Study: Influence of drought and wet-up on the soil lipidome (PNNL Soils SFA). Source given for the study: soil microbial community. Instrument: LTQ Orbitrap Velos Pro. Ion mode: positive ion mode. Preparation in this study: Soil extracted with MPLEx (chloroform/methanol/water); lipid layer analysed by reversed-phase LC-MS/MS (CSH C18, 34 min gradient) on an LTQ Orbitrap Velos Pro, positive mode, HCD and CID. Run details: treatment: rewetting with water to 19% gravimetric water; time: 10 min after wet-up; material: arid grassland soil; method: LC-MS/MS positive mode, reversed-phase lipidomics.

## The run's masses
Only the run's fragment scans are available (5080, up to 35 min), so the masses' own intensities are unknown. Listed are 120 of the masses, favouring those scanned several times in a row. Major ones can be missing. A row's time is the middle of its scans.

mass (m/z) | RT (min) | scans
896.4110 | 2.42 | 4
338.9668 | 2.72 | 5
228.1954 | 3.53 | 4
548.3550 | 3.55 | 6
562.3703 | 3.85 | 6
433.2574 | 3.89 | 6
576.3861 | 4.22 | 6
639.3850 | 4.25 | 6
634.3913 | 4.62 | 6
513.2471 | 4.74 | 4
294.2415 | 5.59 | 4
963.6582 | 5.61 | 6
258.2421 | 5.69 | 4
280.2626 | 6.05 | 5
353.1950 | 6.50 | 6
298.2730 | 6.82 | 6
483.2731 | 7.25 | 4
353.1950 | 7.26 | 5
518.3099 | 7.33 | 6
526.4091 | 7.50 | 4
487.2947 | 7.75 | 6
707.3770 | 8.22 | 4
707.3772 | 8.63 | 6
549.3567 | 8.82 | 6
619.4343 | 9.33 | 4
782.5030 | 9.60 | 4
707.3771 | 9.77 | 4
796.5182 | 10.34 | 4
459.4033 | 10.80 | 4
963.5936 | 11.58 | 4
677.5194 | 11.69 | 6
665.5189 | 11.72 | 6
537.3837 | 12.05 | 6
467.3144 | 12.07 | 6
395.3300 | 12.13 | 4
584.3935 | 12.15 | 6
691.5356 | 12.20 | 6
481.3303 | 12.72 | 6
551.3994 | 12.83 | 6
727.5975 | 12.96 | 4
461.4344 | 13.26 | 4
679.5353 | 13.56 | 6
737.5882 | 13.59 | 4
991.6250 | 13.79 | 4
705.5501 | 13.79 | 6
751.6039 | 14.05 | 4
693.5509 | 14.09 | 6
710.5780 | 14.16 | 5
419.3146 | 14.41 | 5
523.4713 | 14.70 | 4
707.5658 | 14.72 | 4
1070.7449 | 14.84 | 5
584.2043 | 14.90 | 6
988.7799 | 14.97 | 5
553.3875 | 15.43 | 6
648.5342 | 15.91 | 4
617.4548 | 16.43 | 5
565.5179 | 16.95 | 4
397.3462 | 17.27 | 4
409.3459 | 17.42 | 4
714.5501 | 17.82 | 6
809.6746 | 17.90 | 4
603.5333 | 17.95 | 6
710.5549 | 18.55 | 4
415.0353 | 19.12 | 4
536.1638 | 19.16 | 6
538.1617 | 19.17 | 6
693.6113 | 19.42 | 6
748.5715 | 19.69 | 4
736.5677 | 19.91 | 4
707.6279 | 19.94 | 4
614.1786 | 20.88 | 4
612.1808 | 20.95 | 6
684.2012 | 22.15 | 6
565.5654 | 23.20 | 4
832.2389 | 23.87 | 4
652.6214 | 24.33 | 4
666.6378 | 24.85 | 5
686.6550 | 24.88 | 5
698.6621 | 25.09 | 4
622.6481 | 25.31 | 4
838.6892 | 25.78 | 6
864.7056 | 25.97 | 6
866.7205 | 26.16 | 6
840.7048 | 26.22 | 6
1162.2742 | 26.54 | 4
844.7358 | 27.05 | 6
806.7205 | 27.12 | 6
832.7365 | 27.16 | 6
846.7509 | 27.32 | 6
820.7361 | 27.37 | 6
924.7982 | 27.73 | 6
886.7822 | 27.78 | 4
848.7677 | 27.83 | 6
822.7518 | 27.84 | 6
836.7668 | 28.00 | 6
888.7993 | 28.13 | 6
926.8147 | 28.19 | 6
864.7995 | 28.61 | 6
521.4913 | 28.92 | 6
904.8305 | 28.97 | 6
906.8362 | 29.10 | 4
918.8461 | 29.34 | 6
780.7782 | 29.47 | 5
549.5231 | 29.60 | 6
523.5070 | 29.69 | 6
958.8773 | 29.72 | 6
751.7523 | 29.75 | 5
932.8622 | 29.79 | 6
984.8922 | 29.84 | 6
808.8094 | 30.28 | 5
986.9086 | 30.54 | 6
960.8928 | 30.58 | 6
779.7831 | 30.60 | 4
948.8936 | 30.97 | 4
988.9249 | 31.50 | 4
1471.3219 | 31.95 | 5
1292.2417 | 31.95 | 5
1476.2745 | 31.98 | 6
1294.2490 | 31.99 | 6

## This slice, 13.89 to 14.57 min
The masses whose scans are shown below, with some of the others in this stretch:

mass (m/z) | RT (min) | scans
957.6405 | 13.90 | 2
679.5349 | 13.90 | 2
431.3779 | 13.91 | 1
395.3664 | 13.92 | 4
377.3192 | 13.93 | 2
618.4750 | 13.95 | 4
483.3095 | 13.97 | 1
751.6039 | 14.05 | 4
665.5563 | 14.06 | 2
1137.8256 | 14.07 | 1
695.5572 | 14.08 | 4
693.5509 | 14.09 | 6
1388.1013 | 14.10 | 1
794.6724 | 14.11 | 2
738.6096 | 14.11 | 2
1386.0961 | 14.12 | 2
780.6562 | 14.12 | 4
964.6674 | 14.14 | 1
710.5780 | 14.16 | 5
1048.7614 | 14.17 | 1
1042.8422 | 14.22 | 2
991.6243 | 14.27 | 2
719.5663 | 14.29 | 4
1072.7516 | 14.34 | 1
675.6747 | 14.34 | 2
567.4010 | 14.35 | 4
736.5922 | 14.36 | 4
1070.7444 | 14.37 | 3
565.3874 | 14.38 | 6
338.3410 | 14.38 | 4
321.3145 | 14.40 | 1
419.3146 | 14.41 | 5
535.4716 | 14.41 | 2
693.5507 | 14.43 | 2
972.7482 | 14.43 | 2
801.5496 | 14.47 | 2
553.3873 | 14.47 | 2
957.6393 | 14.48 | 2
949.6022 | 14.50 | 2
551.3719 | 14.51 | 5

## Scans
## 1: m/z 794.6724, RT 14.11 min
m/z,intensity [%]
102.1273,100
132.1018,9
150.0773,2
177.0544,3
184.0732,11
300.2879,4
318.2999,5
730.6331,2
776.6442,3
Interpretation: By mass alone: 132.1018 C6H14NO2+, 102.1273 C6H16N+. No confident formula. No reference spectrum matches.

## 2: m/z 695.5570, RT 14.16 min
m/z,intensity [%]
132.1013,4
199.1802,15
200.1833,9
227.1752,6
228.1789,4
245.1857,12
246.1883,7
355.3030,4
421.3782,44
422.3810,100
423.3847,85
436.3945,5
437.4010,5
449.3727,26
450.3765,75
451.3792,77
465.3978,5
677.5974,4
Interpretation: Reads as inorganic or metal-containing ion. A better scan would help confirm this. (p = 0.78)

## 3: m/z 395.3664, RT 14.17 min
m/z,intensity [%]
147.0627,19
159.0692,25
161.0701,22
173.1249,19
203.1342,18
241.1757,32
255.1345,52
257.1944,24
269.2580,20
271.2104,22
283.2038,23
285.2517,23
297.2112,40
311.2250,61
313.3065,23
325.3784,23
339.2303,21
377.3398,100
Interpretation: Best ion formula, uncertain: C29H47+. A better scan would help confirm this. Much of the strong signal is not assigned to this ion.

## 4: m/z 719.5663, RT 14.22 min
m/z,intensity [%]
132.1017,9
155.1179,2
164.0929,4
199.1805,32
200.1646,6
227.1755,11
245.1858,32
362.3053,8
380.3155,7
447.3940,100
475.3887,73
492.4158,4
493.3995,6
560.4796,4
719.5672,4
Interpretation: By mass alone: 132.1017 C6H14NO2+. Ranked ion formulas (unconfirmed): C39H80N2O7P+ 0.27. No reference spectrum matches.

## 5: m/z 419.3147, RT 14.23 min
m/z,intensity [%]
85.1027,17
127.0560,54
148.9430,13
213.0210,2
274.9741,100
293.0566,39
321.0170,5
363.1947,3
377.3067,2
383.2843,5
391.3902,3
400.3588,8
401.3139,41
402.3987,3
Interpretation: Best ion formula, uncertain: C26H43O4+. A better scan would help confirm this. Much of the strong signal is not assigned to this ion.

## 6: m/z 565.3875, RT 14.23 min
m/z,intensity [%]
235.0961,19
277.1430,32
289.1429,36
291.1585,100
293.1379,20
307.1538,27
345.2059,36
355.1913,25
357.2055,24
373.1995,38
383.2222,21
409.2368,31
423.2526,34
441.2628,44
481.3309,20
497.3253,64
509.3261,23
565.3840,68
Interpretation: Neutral losses: C4H8 to 509.3261, C5H8 to 497.3253. Ranked ion formulas (unconfirmed): C36H53O5+ 0.82. Assuming C36H53O5+: assigned ions: 509.3261 C32H45O5+, 497.3253 C31H45O5+, 481.3309 C31H45O4+, 441.2628 C27H37O5+, 423.2526 C27H35O4+, 409.2368 C26H33O4+, 383.2222 C24H31O4+, 373.1995 C22H29O5+, 357.2055 C22H29O4+, 345.2059 C21H29O4+, 307.1538 C17H23O5+, 293.1379 C16H21O5+, 291.1585 C17H23O4+, 289.1429 C17H21O4+, 277.1430 C16H21O4+, 235.0961 C13H15O4+. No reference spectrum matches.

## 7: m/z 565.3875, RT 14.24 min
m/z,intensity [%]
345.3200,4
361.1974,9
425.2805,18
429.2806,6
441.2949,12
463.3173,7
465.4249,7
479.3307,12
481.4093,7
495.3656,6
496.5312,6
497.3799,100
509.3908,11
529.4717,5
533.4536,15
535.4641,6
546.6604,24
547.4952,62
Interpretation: The ion is C36H53O5+. A better scan would help confirm this.

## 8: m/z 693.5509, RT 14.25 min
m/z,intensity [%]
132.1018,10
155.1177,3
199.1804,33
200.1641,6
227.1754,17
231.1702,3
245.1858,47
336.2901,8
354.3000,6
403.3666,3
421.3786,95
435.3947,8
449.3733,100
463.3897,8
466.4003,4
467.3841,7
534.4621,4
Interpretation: By mass alone: 132.1018 C6H14NO2+. Ranked ion formulas (unconfirmed): C37H78N2O7P+ 0.15. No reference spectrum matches.

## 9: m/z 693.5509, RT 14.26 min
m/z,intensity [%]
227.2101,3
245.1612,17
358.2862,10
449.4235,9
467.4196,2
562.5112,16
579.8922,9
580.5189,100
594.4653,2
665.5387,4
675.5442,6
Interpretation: Ranked ion formulas (unconfirmed): C37H78N2O7P+ 0.61. If right, neutral C37H77N2O7P, [M+H]+. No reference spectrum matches.

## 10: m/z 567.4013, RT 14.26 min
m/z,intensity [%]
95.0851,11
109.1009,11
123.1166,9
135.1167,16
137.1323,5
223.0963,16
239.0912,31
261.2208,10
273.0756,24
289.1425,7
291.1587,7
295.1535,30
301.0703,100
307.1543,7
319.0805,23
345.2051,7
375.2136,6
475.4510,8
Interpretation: By mass alone: 137.1323 C10H17+, 135.1167 C10H15+, 123.1166 C9H15+, 109.1009 C8H13+, 95.0851 C7H11+. Ranked ion formulas (unconfirmed): C29H60O8P+ 0.23. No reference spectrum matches.

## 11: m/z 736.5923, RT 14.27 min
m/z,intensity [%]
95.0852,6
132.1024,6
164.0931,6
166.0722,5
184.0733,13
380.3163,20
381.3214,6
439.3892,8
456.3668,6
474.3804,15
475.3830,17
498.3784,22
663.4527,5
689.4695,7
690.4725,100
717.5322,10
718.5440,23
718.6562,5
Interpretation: By mass alone: 166.0722 C6H8N5O+, 95.0852 C7H11+. No confident formula. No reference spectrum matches.

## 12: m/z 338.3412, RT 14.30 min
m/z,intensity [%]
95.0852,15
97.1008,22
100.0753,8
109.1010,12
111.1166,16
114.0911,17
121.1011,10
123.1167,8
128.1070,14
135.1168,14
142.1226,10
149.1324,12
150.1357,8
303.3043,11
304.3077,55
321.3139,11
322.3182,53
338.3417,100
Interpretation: The ion is C22H44NO+. (p = 0.92).
Annotated peaks:
95.0852 C7H11+
97.1008 C7H13+
100.0753 C5H10NO+
109.1010 C8H13+
111.1166 C8H15+
114.0911 C6H12NO+
121.1011 C9H13+
123.1167 C9H15+
128.1070 C7H14NO+
135.1168 C10H15+
142.1226 C8H16NO+
149.1324 C11H17+
303.3043 C22H39+ (loss of H2O + NH3)
321.3139 C22H41O+ (loss of NH3)
338.3417 precursor

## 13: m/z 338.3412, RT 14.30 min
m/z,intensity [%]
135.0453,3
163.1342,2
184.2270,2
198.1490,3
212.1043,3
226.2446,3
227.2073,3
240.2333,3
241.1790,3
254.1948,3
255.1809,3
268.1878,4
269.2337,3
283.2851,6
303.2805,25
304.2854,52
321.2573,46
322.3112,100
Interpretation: Best ion formula, uncertain: C22H44NO+. A better scan would help confirm this. Much of the strong signal is not assigned to this ion.

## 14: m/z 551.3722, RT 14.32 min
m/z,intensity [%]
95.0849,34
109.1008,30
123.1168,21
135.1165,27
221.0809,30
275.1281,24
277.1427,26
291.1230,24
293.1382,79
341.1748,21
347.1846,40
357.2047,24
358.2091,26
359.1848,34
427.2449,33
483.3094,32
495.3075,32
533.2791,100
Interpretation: Best ion formula, uncertain: C35H51O5+. A better scan would help confirm this. (p = 0.68).
Annotated peaks:
95.0849 C7H11+
109.1008 C8H13+
123.1168 C9H15+
135.1165 C10H15+
221.0809 C12H13O4+
275.1281 C16H19O4+
277.1427 C16H21O4+
291.1230 C16H19O5+
293.1382 C16H21O5+
341.1748 C21H25O4+
347.1846 C20H27O5+
357.2047 C22H29O4+
359.1848 C21H27O5+
483.3094 C30H43O5+ (loss of C5H8)
495.3075 C31H43O5+ (loss of C4H8)

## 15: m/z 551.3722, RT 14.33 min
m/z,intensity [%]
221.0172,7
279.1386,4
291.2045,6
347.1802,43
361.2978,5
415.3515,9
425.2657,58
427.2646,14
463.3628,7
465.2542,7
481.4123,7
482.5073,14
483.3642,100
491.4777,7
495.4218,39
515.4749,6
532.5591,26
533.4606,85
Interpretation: Best ion formula, uncertain: C35H51O5+. A better scan would help confirm this.

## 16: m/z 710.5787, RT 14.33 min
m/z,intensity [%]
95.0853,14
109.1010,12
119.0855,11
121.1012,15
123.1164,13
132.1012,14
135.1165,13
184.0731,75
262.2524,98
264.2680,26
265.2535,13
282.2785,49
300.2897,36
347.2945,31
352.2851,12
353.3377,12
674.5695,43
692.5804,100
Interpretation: By mass alone: 135.1165 C10H15+, 123.1164 C9H15+, 121.1012 C9H13+, 119.0855 C9H11+, 109.1010 C8H13+, 95.0853 C7H11+. No confident formula. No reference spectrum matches.

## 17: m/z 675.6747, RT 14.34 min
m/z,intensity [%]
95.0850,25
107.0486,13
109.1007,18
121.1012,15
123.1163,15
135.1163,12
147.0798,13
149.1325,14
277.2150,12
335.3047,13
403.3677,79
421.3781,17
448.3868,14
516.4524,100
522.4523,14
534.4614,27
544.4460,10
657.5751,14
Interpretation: Best ion formula, uncertain: C44H87N2O2+. Another ion of the same compound would help confirm this.

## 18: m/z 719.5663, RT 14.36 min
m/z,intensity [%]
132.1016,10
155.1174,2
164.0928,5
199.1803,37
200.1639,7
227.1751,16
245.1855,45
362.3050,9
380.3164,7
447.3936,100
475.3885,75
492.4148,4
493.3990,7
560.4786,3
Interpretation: By mass alone: 164.0928 C7H10N5+, 132.1016 C6H14NO2+. Ranked ion formulas (unconfirmed): C41H75N4O6+ 0.15. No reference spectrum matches.

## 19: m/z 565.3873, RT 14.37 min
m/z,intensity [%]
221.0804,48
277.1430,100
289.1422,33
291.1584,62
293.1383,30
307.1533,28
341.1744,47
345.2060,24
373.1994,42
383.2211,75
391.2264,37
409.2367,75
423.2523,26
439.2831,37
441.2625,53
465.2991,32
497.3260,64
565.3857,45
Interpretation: Ion C36H53O5+, likely [M+H]+ of C36H52O5; structure open. (p = 0.82). Class: Prenol lipids.
Annotated peaks:
221.0804 C12H13O4+
277.1430 C16H21O4+
289.1422 C17H21O4+
291.1584 C17H23O4+
293.1383 C16H21O5+
307.1533 C17H23O5+
341.1744 C21H25O4+
345.2060 C21H29O4+
373.1994 C22H29O5+
383.2211 C24H31O4+
391.2264 C26H31O3+
409.2367 C26H33O4+
423.2523 C27H35O4+
439.2831 C28H39O4+
441.2625 C27H37O5+
465.2991 C30H41O4+
497.3260 C31H45O5+ (loss of C5H8)
565.3857 precursor

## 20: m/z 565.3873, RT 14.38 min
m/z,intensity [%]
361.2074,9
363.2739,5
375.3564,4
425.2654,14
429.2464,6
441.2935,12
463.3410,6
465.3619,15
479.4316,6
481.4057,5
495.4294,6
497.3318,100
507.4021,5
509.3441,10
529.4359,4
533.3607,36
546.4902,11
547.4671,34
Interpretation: The ion is C36H53O5+. A better scan would help confirm this. Much of the strong signal is not assigned to this ion.

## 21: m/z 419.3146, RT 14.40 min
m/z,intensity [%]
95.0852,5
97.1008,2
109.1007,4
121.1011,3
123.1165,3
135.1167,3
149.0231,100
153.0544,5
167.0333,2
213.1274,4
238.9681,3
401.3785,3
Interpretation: Ion C26H43O4+, likely [M+H]+ of C26H42O4; structure open. (p = 0.84). Class: Benzene and substituted derivatives.
Chance of each structure for C26H42O4 [M+H]+:
Diisononyl phthalate, CC(C)CCCCCCOC(=O)c1ccccc1C(=O)OCCCCCCC(C)C: 0.10
Octyl decyl phthalate, CCCCCCCCCCOC(=O)c1ccccc1C(=O)OCCCCCCCC: 0.05
Dinonyl phthalate, CCCCCCCCCOC(=O)c1ccccc1C(=O)OCCCCCCCCC: 0.05
1-O-dodecyl 2-O-(4-methylpentyl) benzene-1,2-dicarboxylate, CCCCCCCCCCCCOC(=O)c1ccccc1C(=O)OCCCC(C)C: 0.04
bis(2-ethylheptyl) benzene-1,2-dicarboxylate, CCCCCC(CC)COC(=O)c1ccccc1C(=O)OCC(CC)CCCCC: 0.04
none of these: 0.72
Annotated peaks:
95.0852 C7H11+
149.0231 C8H5O3+
153.0544 C8H9O3+
213.1274 C15H17O+

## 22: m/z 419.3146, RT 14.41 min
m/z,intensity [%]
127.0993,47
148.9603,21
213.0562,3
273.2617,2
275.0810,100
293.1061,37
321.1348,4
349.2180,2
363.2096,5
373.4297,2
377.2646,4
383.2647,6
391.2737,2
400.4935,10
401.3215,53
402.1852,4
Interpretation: Best ion formula, uncertain: C26H43O4+. A better scan would help confirm this. Much of the strong signal is not assigned to this ion.

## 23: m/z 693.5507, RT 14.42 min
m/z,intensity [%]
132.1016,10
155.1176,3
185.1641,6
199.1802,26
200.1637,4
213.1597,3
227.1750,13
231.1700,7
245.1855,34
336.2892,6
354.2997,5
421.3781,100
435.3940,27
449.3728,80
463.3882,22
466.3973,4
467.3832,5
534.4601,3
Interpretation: By mass alone: 132.1016 C6H14NO2+. Ranked ion formulas (unconfirmed): C37H78N2O7P+ 0.19. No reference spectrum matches.

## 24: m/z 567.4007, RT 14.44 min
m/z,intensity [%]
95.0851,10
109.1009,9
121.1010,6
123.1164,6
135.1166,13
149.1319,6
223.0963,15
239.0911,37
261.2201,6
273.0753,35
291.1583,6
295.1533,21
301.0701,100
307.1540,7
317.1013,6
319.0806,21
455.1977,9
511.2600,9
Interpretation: By mass alone: 149.1319 C11H17+, 135.1166 C10H15+, 123.1164 C9H15+, 121.1010 C9H13+, 109.1009 C8H13+, 95.0851 C7H11+. Ranked ion formulas (unconfirmed): C29H60O8P+ 0.30. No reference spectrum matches.

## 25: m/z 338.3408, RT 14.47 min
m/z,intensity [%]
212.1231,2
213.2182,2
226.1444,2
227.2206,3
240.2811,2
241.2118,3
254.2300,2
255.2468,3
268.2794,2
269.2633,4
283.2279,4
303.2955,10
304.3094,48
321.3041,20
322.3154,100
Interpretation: Best ion formula, uncertain: C22H44NO+. A better scan would help confirm this. Much of the strong signal is not assigned to this ion.

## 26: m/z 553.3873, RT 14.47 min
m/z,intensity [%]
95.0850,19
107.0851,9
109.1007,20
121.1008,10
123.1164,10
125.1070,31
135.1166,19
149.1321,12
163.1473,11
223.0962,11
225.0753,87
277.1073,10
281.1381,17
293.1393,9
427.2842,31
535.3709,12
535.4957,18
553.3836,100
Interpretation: By mass alone: 163.1473 C12H19+, 149.1321 C11H17+, 135.1166 C10H15+, 125.1070 C7H13N2+, 123.1164 C9H15+, 121.1008 C9H13+, 109.1007 C8H13+, 107.0851 C8H11+, 95.0850 C7H11+. No confident formula. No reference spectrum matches.

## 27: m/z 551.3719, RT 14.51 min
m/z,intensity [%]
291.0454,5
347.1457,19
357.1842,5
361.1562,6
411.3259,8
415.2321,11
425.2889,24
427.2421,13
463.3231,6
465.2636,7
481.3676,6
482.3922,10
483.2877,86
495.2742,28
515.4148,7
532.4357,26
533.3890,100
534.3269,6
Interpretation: Best ion formula, uncertain: C35H51O5+. A better scan would help confirm this. Much of the strong signal is not assigned to this ion.

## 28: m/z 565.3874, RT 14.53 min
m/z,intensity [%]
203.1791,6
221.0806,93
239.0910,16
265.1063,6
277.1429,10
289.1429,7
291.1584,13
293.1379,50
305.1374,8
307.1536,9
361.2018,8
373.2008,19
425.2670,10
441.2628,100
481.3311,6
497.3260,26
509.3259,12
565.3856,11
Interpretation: Ion C36H53O5+, likely [M+H]+ of C36H52O5; structure open. (p = 0.81).
Chance of each structure for C36H52O5 [M+H]+:
CCC(C)C(=O)C12C(=O)C3=C(OC(C)(C)C4OC34)C(CC=C(C)C)(CC(CC=C(C)C)C1(C)CCC=C(C)C)C2=O (in silico): 0.14
none of these: 0.86
Annotated peaks:
203.1791 C15H23+
221.0806 C12H13O4+
239.0910 C12H15O5+
265.1063 C14H17O5+
277.1429 C16H21O4+
289.1429 C17H21O4+
291.1584 C17H23O4+
293.1379 C16H21O5+
305.1374 C17H21O5+
307.1536 C17H23O5+
373.2008 C22H29O5+
425.2670 C27H37O4+
441.2628 C27H37O5+
481.3311 C31H45O4+ (loss of C5H8O)
497.3260 C31H45O5+ (loss of C5H8)
509.3259 C32H45O5+ (loss of C4H8)
565.3856 precursor

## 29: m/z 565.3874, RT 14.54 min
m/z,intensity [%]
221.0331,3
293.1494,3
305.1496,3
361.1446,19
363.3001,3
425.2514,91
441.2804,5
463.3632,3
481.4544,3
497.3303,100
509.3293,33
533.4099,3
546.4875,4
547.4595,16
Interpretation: Best ion formula, uncertain: C36H53O5+. A better scan would help confirm this.

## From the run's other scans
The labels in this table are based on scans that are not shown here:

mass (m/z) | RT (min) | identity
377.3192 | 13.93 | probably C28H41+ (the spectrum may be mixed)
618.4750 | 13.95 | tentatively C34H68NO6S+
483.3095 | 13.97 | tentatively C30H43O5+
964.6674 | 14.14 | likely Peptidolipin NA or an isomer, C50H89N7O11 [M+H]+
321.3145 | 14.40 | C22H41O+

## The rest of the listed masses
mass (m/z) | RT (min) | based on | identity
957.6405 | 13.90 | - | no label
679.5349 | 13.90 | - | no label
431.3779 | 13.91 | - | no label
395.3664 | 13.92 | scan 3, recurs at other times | tentatively C29H47+ (the spectrum may be mixed) (perhaps background, or a peak's tail)
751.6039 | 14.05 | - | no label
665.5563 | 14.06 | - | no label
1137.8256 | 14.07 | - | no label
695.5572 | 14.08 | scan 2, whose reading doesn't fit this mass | no label
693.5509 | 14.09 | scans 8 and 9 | no label
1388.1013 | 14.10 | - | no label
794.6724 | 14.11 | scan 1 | no label
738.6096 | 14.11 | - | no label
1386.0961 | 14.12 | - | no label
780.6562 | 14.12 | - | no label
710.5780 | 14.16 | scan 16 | no label
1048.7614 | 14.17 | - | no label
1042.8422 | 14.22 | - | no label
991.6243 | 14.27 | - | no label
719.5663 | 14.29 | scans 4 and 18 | no label
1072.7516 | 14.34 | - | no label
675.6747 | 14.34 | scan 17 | tentatively C44H87N2O2+
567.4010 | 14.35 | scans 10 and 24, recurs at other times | no label (perhaps background, or a peak's tail)
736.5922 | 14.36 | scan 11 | no label
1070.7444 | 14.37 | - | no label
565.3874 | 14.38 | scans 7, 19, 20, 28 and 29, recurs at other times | probably C36H52O5 [M+H]+ (perhaps background, or a peak's tail)
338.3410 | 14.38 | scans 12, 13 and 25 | C22H44NO+
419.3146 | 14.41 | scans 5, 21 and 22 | probably C26H42O4 [M+H]+
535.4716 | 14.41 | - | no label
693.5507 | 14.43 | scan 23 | no label
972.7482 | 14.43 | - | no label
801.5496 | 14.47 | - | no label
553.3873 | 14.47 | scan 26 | no label
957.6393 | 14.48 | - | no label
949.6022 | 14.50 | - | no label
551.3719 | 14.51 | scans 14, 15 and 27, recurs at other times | tentatively C35H51O5+ (perhaps background, or a peak's tail)